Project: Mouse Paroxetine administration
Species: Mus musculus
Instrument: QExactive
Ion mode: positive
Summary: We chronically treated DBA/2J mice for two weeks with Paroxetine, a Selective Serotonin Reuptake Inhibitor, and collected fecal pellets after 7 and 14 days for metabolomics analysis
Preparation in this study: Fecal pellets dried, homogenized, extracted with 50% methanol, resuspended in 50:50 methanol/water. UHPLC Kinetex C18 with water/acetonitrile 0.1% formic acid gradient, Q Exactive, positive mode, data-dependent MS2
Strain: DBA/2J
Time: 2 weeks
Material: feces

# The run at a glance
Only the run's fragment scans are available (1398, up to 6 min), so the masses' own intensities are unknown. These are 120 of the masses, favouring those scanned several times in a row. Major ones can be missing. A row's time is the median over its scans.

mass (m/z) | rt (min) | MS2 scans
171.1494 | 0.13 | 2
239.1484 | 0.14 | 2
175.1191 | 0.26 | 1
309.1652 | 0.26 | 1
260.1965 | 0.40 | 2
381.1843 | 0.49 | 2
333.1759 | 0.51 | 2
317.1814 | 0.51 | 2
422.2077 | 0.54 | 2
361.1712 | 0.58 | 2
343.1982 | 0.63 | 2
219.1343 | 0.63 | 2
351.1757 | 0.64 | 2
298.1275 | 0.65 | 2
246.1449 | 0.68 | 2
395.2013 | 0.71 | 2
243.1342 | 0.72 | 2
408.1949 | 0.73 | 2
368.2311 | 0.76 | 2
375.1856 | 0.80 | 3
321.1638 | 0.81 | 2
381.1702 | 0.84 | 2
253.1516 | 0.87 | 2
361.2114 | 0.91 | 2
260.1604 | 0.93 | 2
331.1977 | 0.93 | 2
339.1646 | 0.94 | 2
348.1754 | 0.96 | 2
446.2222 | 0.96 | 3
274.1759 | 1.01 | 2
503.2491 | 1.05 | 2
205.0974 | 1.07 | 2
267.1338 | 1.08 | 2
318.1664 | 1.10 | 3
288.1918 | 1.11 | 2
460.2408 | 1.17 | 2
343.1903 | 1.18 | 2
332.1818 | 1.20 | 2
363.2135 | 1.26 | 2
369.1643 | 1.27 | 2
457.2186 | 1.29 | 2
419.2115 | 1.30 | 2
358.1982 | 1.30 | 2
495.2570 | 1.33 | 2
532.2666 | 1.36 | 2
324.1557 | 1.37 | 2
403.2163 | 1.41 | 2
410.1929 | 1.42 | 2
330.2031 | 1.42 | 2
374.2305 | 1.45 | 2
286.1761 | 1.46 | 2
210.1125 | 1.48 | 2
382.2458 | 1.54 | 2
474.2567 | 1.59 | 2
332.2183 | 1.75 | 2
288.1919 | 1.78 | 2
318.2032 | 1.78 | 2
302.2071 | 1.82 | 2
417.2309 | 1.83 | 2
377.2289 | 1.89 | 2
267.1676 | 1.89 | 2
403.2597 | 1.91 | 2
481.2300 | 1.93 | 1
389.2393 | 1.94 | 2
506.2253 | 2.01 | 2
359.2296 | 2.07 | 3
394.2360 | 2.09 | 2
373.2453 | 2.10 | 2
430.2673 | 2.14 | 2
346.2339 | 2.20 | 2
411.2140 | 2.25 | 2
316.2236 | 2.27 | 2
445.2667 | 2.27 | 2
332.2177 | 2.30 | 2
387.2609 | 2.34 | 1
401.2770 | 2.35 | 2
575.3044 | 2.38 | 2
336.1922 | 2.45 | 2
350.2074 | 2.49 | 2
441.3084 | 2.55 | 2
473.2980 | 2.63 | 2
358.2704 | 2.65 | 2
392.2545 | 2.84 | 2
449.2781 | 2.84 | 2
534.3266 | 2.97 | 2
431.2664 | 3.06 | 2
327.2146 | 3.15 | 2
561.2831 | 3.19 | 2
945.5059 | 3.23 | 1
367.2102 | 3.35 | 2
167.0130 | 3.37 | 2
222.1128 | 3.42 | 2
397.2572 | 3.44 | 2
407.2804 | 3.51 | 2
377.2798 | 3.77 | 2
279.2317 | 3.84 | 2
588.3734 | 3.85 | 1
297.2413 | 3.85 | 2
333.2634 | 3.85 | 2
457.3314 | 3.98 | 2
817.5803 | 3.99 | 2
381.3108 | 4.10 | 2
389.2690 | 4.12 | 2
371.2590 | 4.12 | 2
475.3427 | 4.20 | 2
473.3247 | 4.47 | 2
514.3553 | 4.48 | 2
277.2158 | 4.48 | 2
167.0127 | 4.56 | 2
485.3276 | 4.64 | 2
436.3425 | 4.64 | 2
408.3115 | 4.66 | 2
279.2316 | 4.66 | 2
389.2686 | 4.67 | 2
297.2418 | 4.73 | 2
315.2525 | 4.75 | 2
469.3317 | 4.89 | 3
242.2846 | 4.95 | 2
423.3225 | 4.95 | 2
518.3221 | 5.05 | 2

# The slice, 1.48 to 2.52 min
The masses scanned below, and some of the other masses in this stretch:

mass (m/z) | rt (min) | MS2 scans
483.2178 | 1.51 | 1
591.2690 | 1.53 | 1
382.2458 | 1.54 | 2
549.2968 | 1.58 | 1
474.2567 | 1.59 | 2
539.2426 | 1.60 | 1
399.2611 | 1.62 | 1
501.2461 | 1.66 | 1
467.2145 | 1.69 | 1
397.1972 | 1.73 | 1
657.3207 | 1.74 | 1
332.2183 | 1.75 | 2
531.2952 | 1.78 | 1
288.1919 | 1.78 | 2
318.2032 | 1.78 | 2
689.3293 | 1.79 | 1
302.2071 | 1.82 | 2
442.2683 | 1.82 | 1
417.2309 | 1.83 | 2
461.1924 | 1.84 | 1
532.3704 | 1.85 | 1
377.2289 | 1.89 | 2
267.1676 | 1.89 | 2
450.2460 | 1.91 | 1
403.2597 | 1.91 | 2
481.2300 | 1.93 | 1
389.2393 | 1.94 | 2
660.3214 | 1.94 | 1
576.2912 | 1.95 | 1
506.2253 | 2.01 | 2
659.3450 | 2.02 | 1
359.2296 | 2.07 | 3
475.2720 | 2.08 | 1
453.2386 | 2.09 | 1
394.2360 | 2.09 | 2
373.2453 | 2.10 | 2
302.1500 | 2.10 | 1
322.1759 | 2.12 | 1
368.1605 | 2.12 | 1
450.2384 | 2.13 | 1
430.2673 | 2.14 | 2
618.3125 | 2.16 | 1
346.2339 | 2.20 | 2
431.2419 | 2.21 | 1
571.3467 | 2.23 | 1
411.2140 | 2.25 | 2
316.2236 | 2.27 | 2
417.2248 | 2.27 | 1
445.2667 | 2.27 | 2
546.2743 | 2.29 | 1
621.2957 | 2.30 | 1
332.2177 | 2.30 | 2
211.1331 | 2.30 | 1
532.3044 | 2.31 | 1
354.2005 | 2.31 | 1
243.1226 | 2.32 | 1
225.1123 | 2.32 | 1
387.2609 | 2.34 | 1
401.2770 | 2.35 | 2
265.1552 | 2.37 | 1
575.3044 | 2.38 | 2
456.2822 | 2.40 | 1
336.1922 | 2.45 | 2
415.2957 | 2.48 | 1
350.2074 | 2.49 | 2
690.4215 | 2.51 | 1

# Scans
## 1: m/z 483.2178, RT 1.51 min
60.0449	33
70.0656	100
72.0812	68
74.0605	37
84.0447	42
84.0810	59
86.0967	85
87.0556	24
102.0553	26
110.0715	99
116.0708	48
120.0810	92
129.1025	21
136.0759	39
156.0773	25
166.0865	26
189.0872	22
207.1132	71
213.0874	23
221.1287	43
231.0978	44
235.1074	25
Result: Low-mass fragments fit 116.0708 C5H10NO2+, 102.0553 C4H8NO2+, 87.0556 C3H7N2O+, 86.0967 C5H12N+, 84.0810 C5H10N+, 84.0447 C4H6NO+, 74.0605 C3H8NO+, 72.0812 C4H10N+, 70.0656 C4H8N+, 60.0449 C2H6NO+. Often a marker: 86.0967 (leucine or isoleucine immonium), 84.0810 (lysine or pipecolate immonium), 84.0447 (glutamate or glutamine fragment); isomers are possible. Formula: undetermined. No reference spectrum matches.

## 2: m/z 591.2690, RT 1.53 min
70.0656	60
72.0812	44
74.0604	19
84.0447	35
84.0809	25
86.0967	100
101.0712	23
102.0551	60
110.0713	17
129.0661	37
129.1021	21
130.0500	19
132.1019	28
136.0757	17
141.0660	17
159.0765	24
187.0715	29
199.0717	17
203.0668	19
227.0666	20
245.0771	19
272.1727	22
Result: Low-mass fragments fit 130.0500 C5H8NO3+, 102.0551 C4H8NO2+, 101.0712 C4H9N2O+, 86.0967 C5H12N+, 84.0809 C5H10N+, 84.0447 C4H6NO+, 74.0604 C3H8NO+, 72.0812 C4H10N+, 70.0656 C4H8N+. Often a marker: 86.0967 (leucine or isoleucine immonium), 84.0809 (lysine or pipecolate immonium), 84.0447 (glutamate or glutamine fragment); isomers are possible. Formula: undetermined. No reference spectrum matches.

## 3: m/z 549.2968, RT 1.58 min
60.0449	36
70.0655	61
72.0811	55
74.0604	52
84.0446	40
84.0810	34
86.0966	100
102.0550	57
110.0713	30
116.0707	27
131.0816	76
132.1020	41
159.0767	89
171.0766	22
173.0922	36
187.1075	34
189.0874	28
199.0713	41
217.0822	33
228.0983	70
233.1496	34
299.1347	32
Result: Low-mass fragments fit 116.0707 C5H10NO2+, 102.0550 C4H8NO2+, 86.0966 C5H12N+, 84.0810 C5H10N+, 84.0446 C4H6NO+, 74.0604 C3H8NO+, 72.0811 C4H10N+, 70.0655 C4H8N+, 60.0449 C2H6NO+. Often a marker: 86.0966 (leucine or isoleucine immonium), 84.0810 (lysine or pipecolate immonium), 84.0446 (glutamate or glutamine fragment); isomers are possible. Formula: undetermined. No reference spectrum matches.

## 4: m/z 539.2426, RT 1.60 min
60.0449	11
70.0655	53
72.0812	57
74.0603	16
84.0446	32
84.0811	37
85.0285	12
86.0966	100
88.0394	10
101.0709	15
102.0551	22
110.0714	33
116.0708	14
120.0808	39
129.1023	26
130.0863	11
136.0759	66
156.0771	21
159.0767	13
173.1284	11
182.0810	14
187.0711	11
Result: Low-mass fragments fit 116.0708 C5H10NO2+, 102.0551 C4H8NO2+, 101.0709 C4H9N2O+, 88.0394 C3H6NO2+, 86.0966 C5H12N+, 85.0285 C4H5O2+, 84.0811 C5H10N+, 84.0446 C4H6NO+, 74.0603 C3H8NO+, 72.0812 C4H10N+, 70.0655 C4H8N+, 60.0449 C2H6NO+. Often a marker: 86.0966 (leucine or isoleucine immonium), 84.0811 (lysine or pipecolate immonium), 84.0446 (glutamate or glutamine fragment); isomers are possible. Formula: undetermined. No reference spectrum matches.

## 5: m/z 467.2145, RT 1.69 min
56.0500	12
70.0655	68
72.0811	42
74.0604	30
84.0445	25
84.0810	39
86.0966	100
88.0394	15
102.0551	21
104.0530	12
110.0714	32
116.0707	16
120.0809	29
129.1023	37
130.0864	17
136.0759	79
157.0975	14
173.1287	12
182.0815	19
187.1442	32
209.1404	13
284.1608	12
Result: Ion formula probably C21H31N4O8+. This spectrum alone may not be enough to confirm it.
Peak formulas, by exact mass: m/z 56.0500 C3H6N+; m/z 70.0655 C4H8N+; m/z 72.0811 C4H10N+; m/z 74.0604 C3H8NO+; m/z 84.0445 C4H6NO+; m/z 84.0810 C5H10N+; m/z 86.0966 C5H12N+; m/z 88.0394 C3H6NO2+; m/z 102.0551 C4H8NO2+; m/z 110.0714 C5H8N3+; m/z 116.0707 C5H10NO2+; m/z 130.0864 C6H12NO2+; m/z 136.0759 C8H10NO+; m/z 157.0975 C7H13N2O2+; m/z 173.1287 C8H17N2O2+; m/z 182.0815 C9H12NO3+; m/z 187.1442 C9H19N2O2+; m/z 209.1404 C10H17N4O+; m/z 284.1608 C13H22N3O4+
Candidates for C21H30N4O8 [M+H]+, with the chance of each: CC(C)C(NC(=O)C(CC(=O)O)NC(=O)C(N)Cc1ccccc1)C(=O)NC(CO)C(=O)O (in silico): 0.08; CC(C)C(NC(=O)C(Cc1ccccc1)NC(=O)C(N)CC(=O)O)C(=O)NC(CO)C(=O)O (in silico): 0.03; not listed: 0.89

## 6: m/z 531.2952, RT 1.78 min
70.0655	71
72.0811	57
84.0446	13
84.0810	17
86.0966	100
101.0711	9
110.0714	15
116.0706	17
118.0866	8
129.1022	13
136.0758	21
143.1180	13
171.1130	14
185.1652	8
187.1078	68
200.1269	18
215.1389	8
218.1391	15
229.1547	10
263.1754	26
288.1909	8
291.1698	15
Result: Low-mass fragments fit 118.0866 C5H12NO2+, 116.0706 C5H10NO2+, 101.0711 C4H9N2O+, 86.0966 C5H12N+, 84.0810 C5H10N+, 84.0446 C4H6NO+, 72.0811 C4H10N+, 70.0655 C4H8N+. Often a marker: 86.0966 (leucine or isoleucine immonium), 84.0810 (lysine or pipecolate immonium), 70.0655 (proline immonium); isomers are possible. Formula: undetermined. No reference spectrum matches.

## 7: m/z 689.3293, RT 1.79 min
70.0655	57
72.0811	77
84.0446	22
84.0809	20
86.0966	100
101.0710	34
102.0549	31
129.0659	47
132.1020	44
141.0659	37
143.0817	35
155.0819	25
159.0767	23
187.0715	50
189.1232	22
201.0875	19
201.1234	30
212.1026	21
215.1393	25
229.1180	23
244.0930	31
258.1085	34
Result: Low-mass fragments fit 141.0659 C6H9N2O2+, 102.0549 C4H8NO2+, 101.0710 C4H9N2O+, 86.0966 C5H12N+, 84.0809 C5H10N+, 84.0446 C4H6NO+, 72.0811 C4H10N+, 70.0655 C4H8N+. Often a marker: 86.0966 (leucine or isoleucine immonium), 84.0809 (lysine or pipecolate immonium), 84.0446 (glutamate or glutamine fragment); isomers are possible. Formula: undetermined. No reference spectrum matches.

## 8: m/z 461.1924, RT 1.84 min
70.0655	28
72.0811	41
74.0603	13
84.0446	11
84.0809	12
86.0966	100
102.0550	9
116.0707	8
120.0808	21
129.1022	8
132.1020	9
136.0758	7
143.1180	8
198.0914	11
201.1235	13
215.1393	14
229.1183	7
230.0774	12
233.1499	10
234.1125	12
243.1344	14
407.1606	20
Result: Losses from the precursor: 3 H2O to 407.1606. Low-mass fragments fit 116.0707 C5H10NO2+, 102.0550 C4H8NO2+, 86.0966 C5H12N+, 84.0809 C5H10N+, 84.0446 C4H6NO+, 74.0603 C3H8NO+, 72.0811 C4H10N+, 70.0655 C4H8N+. Often a marker: 86.0966 (leucine or isoleucine immonium), 70.0655 (proline immonium); isomers are possible. Candidate ion formulas, none certain: C23H29N2O8+, score 0.13. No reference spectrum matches.

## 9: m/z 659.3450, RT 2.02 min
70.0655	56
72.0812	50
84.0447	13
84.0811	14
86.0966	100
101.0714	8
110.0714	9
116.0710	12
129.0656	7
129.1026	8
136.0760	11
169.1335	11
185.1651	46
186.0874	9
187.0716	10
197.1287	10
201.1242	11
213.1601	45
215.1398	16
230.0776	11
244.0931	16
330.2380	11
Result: Low-mass fragments fit 129.0656 C5H9N2O2+, 116.0710 C5H10NO2+, 101.0714 C4H9N2O+, 86.0966 C5H12N+, 84.0811 C5H10N+, 84.0447 C4H6NO+, 72.0812 C4H10N+, 70.0655 C4H8N+. Often a marker: 86.0966 (leucine or isoleucine immonium), 70.0655 (proline immonium); isomers are possible. Candidate ion formulas, none certain: C40H48N2NaO5+, score 0.31. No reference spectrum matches.

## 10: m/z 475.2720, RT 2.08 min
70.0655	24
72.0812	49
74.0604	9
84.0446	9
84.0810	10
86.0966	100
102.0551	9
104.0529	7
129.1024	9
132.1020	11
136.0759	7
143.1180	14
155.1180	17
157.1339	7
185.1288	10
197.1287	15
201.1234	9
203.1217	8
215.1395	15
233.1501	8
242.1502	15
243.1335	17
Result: Low-mass fragments fit 102.0551 C4H8NO2+, 86.0966 C5H12N+, 84.0810 C5H10N+, 84.0446 C4H6NO+, 74.0604 C3H8NO+, 72.0812 C4H10N+, 70.0655 C4H8N+. Often a marker: 86.0966 (leucine or isoleucine immonium), 70.0655 (proline immonium); isomers are possible. Formula: undetermined. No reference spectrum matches.

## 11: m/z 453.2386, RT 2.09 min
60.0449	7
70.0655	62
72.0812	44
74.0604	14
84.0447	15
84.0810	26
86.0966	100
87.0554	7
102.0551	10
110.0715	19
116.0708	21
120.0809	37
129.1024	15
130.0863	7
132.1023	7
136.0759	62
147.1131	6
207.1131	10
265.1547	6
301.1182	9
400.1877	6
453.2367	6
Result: Low-mass fragments fit 116.0708 C5H10NO2+, 102.0551 C4H8NO2+, 87.0554 C3H7N2O+, 86.0966 C5H12N+, 84.0810 C5H10N+, 84.0447 C4H6NO+, 74.0604 C3H8NO+, 72.0812 C4H10N+, 70.0655 C4H8N+, 60.0449 C2H6NO+. Often a marker: 86.0966 (leucine or isoleucine immonium), 84.0810 (lysine or pipecolate immonium), 84.0447 (glutamate or glutamine fragment); isomers are possible. Candidate ion formulas, none certain: C26H33N2O5+, score 0.39. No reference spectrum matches.

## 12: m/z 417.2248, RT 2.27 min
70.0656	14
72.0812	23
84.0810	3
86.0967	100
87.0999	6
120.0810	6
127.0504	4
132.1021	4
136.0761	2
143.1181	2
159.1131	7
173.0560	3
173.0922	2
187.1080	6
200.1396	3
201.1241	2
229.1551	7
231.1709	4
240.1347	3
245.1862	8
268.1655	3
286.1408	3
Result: Low-mass fragments fit 86.0967 C5H12N+, 72.0812 C4H10N+, 70.0656 C4H8N+. Often a marker: 86.0967 (leucine or isoleucine immonium); isomers are possible. Formula: undetermined. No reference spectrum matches.

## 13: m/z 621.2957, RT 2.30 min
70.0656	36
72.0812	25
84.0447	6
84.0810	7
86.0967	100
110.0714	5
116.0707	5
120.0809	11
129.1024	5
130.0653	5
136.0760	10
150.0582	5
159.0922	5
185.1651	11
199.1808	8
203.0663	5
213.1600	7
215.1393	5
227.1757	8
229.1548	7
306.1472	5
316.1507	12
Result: Low-mass fragments fit 116.0707 C5H10NO2+, 86.0967 C5H12N+, 84.0810 C5H10N+, 84.0447 C4H6NO+, 72.0812 C4H10N+, 70.0656 C4H8N+. Often a marker: 86.0967 (leucine or isoleucine immonium), 70.0656 (proline immonium); isomers are possible. Formula: undetermined. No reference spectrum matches.

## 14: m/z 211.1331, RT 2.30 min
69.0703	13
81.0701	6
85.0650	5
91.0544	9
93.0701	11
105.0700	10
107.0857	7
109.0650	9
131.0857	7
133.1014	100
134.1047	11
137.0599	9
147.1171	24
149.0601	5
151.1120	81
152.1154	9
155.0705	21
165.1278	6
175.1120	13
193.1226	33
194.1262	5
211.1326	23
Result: Putatively Jasmonic acid (C12H18O3, [M+H]+): CCC=CCC1C(=O)CCC1CC(=O)O.
Peak formulas, by exact mass: m/z 69.0703 C5H9+ (*CC=CCC); m/z 81.0701 C6H9+; m/z 85.0650 C5H9O+; m/z 91.0544 C7H7+; m/z 93.0701 C7H9+; m/z 105.0700 C8H9+; m/z 107.0857 C8H11+; m/z 109.0650 C7H9O+; m/z 131.0857 C10H11+; m/z 133.1014 C10H13+ (C2H6O3 lost); m/z 137.0599 C8H9O2+ (C4H10O lost); m/z 147.1171 C11H15+ (CH2O2 + H2O lost); m/z 151.1120 C10H15O+ (*C1CCC(=O)C1CC=CCC); m/z 155.0705 C8H11O3+ (*CC1C(=O)CCC1CC(=O)O); m/z 165.1278 C11H17O+ (CH2O2 lost); m/z 175.1120 C12H15O+ (2 H2O lost); m/z 193.1226 C12H17O2+ (H2O lost); m/z 211.1326 C12H19O3+ (precursor)

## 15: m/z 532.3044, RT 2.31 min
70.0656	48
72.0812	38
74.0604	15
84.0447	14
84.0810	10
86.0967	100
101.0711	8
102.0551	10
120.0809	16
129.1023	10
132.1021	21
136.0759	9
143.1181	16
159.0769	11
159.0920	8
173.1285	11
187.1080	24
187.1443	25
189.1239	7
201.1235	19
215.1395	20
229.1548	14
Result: Low-mass fragments fit 102.0551 C4H8NO2+, 101.0711 C4H9N2O+, 86.0967 C5H12N+, 84.0810 C5H10N+, 84.0447 C4H6NO+, 74.0604 C3H8NO+, 72.0812 C4H10N+, 70.0656 C4H8N+. Often a marker: 86.0967 (leucine or isoleucine immonium), 70.0656 (proline immonium); isomers are possible. Formula: undetermined. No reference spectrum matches.

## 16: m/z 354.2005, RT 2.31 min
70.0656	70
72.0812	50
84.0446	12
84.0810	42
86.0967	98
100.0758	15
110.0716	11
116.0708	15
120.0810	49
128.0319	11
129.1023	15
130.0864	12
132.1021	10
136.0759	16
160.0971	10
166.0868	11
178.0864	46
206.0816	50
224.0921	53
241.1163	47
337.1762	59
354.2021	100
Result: Candidate ion formulas, none certain: C17H28N3O5+, score 0.76. If right, neutral C17H27N3O5, [M+H]+. If C17H28N3O5+: peaks explained: 337.1762 C17H25N2O5+, 224.0921 C11H14NO4+, 206.0816 C11H12NO3+, 178.0864 C10H12NO2+, 166.0868 C9H12NO2+, 160.0971 C7H14NO3+, 136.0759 C8H10NO+, 132.1021 C6H14NO2+, 130.0864 C6H12NO2+, 116.0708 C5H10NO2+, 110.0716 C5H8N3+, 100.0758 C5H10NO+, 86.0967 C5H12N+, 84.0810 C5H10N+, 84.0446 C4H6NO+, 72.0812 C4H10N+, 70.0656 C4H8N+. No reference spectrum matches.

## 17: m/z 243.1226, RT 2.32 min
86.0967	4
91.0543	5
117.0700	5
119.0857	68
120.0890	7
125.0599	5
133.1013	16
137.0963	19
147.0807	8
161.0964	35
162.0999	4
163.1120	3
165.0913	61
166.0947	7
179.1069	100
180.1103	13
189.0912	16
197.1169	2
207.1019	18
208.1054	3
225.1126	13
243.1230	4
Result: C12H19O5+; most likely C12H18O5 as [M+H]+. No structure assigned.
Peak formulas, by exact mass: m/z 91.0543 C7H7+; m/z 117.0700 C9H9+; m/z 119.0857 C9H11+; m/z 125.0599 C7H9O2+; m/z 133.1013 C10H13+; m/z 137.0963 C9H13O+; m/z 147.0807 C10H11O+; m/z 161.0964 C11H13O+; m/z 165.0913 C10H13O2+ (C2H6O3 lost); m/z 179.1069 C11H15O2+ (CH2O2 + H2O lost); m/z 189.0912 C12H13O2+ (3 H2O lost); m/z 207.1019 C12H15O3+ (2 H2O lost); m/z 225.1126 C12H17O4+ (H2O lost); m/z 243.1230 C12H19O5+ (precursor)

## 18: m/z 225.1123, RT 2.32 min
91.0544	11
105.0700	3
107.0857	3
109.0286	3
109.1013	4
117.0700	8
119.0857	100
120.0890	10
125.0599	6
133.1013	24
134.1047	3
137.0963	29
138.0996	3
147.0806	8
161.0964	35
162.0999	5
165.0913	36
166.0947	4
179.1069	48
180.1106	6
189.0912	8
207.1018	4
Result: Appears at about the same time as scan 17, and together they fit one molecule, C12H18O5, as [M+H]+ there and [M+H-H2O]+ here. The ion is then C12H17O4+.
Peak formulas, by exact mass: m/z 91.0544 C7H7+; m/z 109.1013 C8H13+; m/z 117.0700 C9H9+; m/z 119.0857 C9H11+; m/z 125.0599 C7H9O2+; m/z 133.1013 C10H13+ (C2H4O4 lost); m/z 137.0963 C9H13O+ (C3H4O3 lost); m/z 147.0806 C10H11O+ (C2H6O3 lost); m/z 161.0964 C11H13O+ (CH2O2 + H2O lost); m/z 165.0913 C10H13O2+ (C2H4O2 lost); m/z 179.1069 C11H15O2+ (CH2O2 lost); m/z 189.0912 C12H13O2+ (2 H2O lost)

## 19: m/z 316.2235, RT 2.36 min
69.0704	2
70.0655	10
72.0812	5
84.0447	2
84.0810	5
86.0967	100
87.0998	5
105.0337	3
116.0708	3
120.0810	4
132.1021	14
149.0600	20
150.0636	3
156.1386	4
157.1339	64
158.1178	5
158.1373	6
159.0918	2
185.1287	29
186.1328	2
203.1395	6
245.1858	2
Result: C15H30N3O4+; most likely C15H29N3O4 as [M+H]+. No structure assigned.
Peak formulas, by exact mass: m/z 70.0655 C4H8N+; m/z 72.0812 C4H10N+; m/z 84.0810 C5H10N+; m/z 86.0967 C5H12N+; m/z 132.1021 C6H14NO2+; m/z 149.0600 C9H9O2+; m/z 157.1339 C8H17N2O+; m/z 158.1178 C8H16NO2+; m/z 185.1287 C9H17N2O2+; m/z 203.1395 C9H19N2O3+
Candidates for C15H29N3O4 [M+H]+, with the chance of each: Ala-Ile-Ile, CCC(C)C(NC(=O)C(NC(=O)C(C)N)C(C)CC)C(=O)O: 0.08; Ala-Ile-Leu, CCC(C)C(NC(=O)C(C)N)C(=O)NC(CC(C)C)C(=O)O: 0.06; Ala-Leu-Ile, CCC(C)C(NC(=O)C(CC(C)C)NC(=O)C(C)N)C(=O)O: 0.05; Ala-Leu-Leu, CC(C)CC(NC(=O)C(CC(C)C)NC(=O)C(C)N)C(=O)O: 0.03; not listed: 0.78

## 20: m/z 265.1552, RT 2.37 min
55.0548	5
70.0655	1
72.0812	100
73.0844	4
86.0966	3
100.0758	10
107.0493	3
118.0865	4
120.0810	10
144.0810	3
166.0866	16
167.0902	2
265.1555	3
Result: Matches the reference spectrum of Valylphenylalanine. Formula C14H20N2O3, ion [M+H]+, structure CC(C)C(N)C(=O)NC(Cc1ccccc1)C(=O)O.
Peak formulas, by exact mass: m/z 55.0548 C4H7+; m/z 70.0655 C4H8N+; m/z 72.0812 C4H10N+ valine immonium; m/z 86.0966 C5H12N+; m/z 100.0758 C5H10NO+ (*C(=O)C(N)C(C)C); m/z 107.0493 C7H7O+; m/z 166.0866 C9H12NO2+ (*NC(Cc1ccccc1)C(=O)O); m/z 265.1555 C14H21N2O3+ (precursor)

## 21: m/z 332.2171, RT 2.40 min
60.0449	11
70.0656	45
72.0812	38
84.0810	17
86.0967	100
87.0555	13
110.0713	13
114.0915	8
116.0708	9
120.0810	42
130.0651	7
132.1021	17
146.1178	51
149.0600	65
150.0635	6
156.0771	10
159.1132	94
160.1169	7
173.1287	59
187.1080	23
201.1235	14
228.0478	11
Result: C15H30N3O5+; most likely C15H29N3O5 as [M+H]+. No structure assigned.
Peak formulas, by exact mass: m/z 60.0449 C2H6NO+; m/z 70.0656 C4H8N+; m/z 72.0812 C4H10N+; m/z 84.0810 C5H10N+; m/z 86.0967 C5H12N+; m/z 87.0555 C3H7N2O+; m/z 110.0713 C5H8N3+; m/z 114.0915 C6H12NO+; m/z 116.0708 C5H10NO2+; m/z 130.0651 C9H8N+; m/z 132.1021 C6H14NO2+; m/z 146.1178 C7H16NO2+; m/z 149.0600 C9H9O2+; m/z 156.0771 C6H10N3O2+; m/z 159.1132 C7H15N2O2+; m/z 173.1287 C8H17N2O2+; m/z 187.1080 C8H15N2O3+; m/z 201.1235 C9H17N2O3+
Candidates for C15H29N3O5 [M+H]+, with the chance of each: Ser-Ile-Ile, CCC(C)C(NC(=O)C(NC(=O)C(N)CO)C(C)CC)C(=O)O: 0.09; Ser-Ile-Leu, CCC(C)C(NC(=O)C(N)CO)C(=O)NC(CC(C)C)C(=O)O: 0.05; not listed: 0.86

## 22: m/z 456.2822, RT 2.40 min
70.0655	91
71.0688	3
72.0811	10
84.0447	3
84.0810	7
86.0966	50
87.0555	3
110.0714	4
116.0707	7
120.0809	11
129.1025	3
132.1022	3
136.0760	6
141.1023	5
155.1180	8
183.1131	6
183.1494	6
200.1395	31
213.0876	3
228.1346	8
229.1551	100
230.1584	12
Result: Ion formula C21H38N5O6+; adduct and structure open.
Peak formulas, by exact mass: m/z 70.0655 C4H8N+; m/z 72.0811 C4H10N+; m/z 84.0810 C5H10N+; m/z 86.0966 C5H12N+; m/z 110.0714 C5H8N3+; m/z 116.0707 C5H10NO2+; m/z 136.0760 C8H10NO+; m/z 141.1023 C7H13N2O+; m/z 155.1180 C8H15N2O+; m/z 183.1131 C9H15N2O2+; m/z 183.1494 C10H19N2O+; m/z 200.1395 C9H18N3O2+; m/z 228.1346 C10H18N3O3+; m/z 229.1551 C11H21N2O3+

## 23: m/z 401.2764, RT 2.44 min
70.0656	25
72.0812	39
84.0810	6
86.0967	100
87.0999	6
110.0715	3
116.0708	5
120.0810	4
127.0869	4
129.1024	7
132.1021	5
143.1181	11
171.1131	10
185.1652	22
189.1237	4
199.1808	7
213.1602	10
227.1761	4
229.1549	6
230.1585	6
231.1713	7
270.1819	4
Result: C19H37N4O5+; most likely C19H36N4O5 as [M+H]+. No structure assigned. Likely class: Polypeptides.
Peak formulas, by exact mass: m/z 70.0656 C4H8N+; m/z 72.0812 C4H10N+; m/z 84.0810 C5H10N+; m/z 86.0967 C5H12N+; m/z 116.0708 C5H10NO2+; m/z 127.0869 C6H11N2O+; m/z 132.1021 C6H14NO2+; m/z 143.1181 C7H15N2O+; m/z 171.1131 C8H15N2O2+; m/z 185.1652 C10H21N2O+; m/z 199.1808 C11H23N2O+; m/z 213.1602 C11H21N2O2+; m/z 229.1549 C11H21N2O3+; m/z 231.1713 C11H23N2O3+; m/z 270.1819 C13H24N3O3+

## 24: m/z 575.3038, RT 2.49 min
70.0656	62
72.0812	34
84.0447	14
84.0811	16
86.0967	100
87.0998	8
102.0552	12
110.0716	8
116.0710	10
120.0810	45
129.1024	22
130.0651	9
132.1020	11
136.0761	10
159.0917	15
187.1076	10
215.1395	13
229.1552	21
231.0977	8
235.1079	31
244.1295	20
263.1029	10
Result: Low-mass fragments fit 159.0917 C10H11N2+, 130.0651 C9H8N+, 116.0710 C5H10NO2+, 102.0552 C4H8NO2+, 86.0967 C5H12N+, 84.0811 C5H10N+, 84.0447 C4H6NO+, 72.0812 C4H10N+, 70.0656 C4H8N+. Often a marker: 159.0917 (tryptophan immonium), 86.0967 (leucine or isoleucine immonium), 84.0811 (lysine or pipecolate immonium); isomers are possible. Formula: undetermined. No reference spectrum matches.

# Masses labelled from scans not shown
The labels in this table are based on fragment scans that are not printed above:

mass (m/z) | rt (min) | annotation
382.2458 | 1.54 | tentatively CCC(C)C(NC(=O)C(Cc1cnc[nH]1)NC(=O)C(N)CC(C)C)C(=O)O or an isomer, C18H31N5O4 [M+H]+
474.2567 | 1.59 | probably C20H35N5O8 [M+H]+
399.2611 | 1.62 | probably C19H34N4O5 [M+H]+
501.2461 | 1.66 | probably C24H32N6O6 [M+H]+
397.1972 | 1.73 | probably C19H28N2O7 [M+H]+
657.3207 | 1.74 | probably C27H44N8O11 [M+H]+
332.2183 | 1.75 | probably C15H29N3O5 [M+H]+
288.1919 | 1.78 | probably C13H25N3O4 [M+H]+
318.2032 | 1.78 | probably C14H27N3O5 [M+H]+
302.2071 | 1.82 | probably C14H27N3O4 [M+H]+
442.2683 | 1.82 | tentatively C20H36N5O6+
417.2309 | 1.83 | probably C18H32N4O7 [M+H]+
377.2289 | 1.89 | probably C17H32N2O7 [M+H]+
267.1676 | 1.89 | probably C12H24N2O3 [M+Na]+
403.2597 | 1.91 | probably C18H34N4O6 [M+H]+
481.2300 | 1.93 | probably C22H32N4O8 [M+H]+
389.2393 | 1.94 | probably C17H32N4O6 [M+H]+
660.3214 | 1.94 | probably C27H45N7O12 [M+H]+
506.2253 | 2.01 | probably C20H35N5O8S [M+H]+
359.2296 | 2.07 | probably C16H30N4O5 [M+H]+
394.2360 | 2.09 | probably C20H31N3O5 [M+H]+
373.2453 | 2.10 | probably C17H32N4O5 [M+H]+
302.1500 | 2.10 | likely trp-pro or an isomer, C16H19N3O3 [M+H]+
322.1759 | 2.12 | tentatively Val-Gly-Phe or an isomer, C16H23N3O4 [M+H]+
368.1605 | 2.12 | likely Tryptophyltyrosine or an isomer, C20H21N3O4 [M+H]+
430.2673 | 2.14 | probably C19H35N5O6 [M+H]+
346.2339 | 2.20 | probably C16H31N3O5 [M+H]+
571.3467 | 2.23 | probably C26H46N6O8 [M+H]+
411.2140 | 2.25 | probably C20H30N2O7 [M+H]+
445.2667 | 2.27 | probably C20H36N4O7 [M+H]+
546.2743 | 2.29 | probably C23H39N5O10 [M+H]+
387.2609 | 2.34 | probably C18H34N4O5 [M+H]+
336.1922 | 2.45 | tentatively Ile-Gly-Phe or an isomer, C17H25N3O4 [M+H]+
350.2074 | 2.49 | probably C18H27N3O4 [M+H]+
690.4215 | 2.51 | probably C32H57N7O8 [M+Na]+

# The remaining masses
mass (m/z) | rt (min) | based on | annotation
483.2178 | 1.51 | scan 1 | not assigned
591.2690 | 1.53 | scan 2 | not assigned
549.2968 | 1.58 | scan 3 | not assigned
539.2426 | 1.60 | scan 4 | not assigned
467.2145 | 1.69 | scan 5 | tentatively C21H31N4O8+
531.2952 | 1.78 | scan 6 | not assigned
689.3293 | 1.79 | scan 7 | not assigned
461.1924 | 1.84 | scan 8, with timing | probably [M+2Na-H]+ of the molecule that gives 417.2309 (C18H32N4O7)
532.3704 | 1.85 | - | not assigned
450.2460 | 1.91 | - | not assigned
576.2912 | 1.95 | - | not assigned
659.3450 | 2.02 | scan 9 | not assigned
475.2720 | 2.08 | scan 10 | not assigned
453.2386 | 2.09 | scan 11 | not assigned
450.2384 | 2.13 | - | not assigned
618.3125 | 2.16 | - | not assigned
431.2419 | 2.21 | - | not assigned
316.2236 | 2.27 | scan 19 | probably C15H29N3O4 [M+H]+
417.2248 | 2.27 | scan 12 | not assigned
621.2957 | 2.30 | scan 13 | not assigned
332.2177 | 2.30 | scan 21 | probably C15H29N3O5 [M+H]+
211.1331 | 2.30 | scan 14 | putatively Jasmonic acid, C12H18O3 [M+H]+
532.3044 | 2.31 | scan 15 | not assigned
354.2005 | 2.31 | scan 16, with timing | probably [M+Na]+ of the molecule that gives 332.2177 (C15H29N3O5)
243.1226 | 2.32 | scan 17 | probably C12H18O5 [M+H]+
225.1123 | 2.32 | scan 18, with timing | probably [M+H-H2O]+ of the molecule that gives 243.1226 (C12H18O5)
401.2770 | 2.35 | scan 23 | probably C19H36N4O5 [M+H]+
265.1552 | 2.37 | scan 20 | putatively Valylphenylalanine, C14H20N2O3 [M+H]+
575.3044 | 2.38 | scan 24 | not assigned
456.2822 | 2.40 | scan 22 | C21H38N5O6+
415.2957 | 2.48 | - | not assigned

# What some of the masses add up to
- At 1.83 min, 2 masses probably come from one molecule, C18H32N4O7: 417.2309 [M+H]+ and 461.1924 [M+2Na-H]+.
- At 2.30 min, 2 masses probably come from one molecule, C15H29N3O5: 332.2177 [M+H]+ and 354.2005 [M+Na]+.
- At 2.32 min, 2 masses probably come from one molecule, C12H18O5: 243.1226 [M+H]+ and 225.1123 [M+H-H2O]+.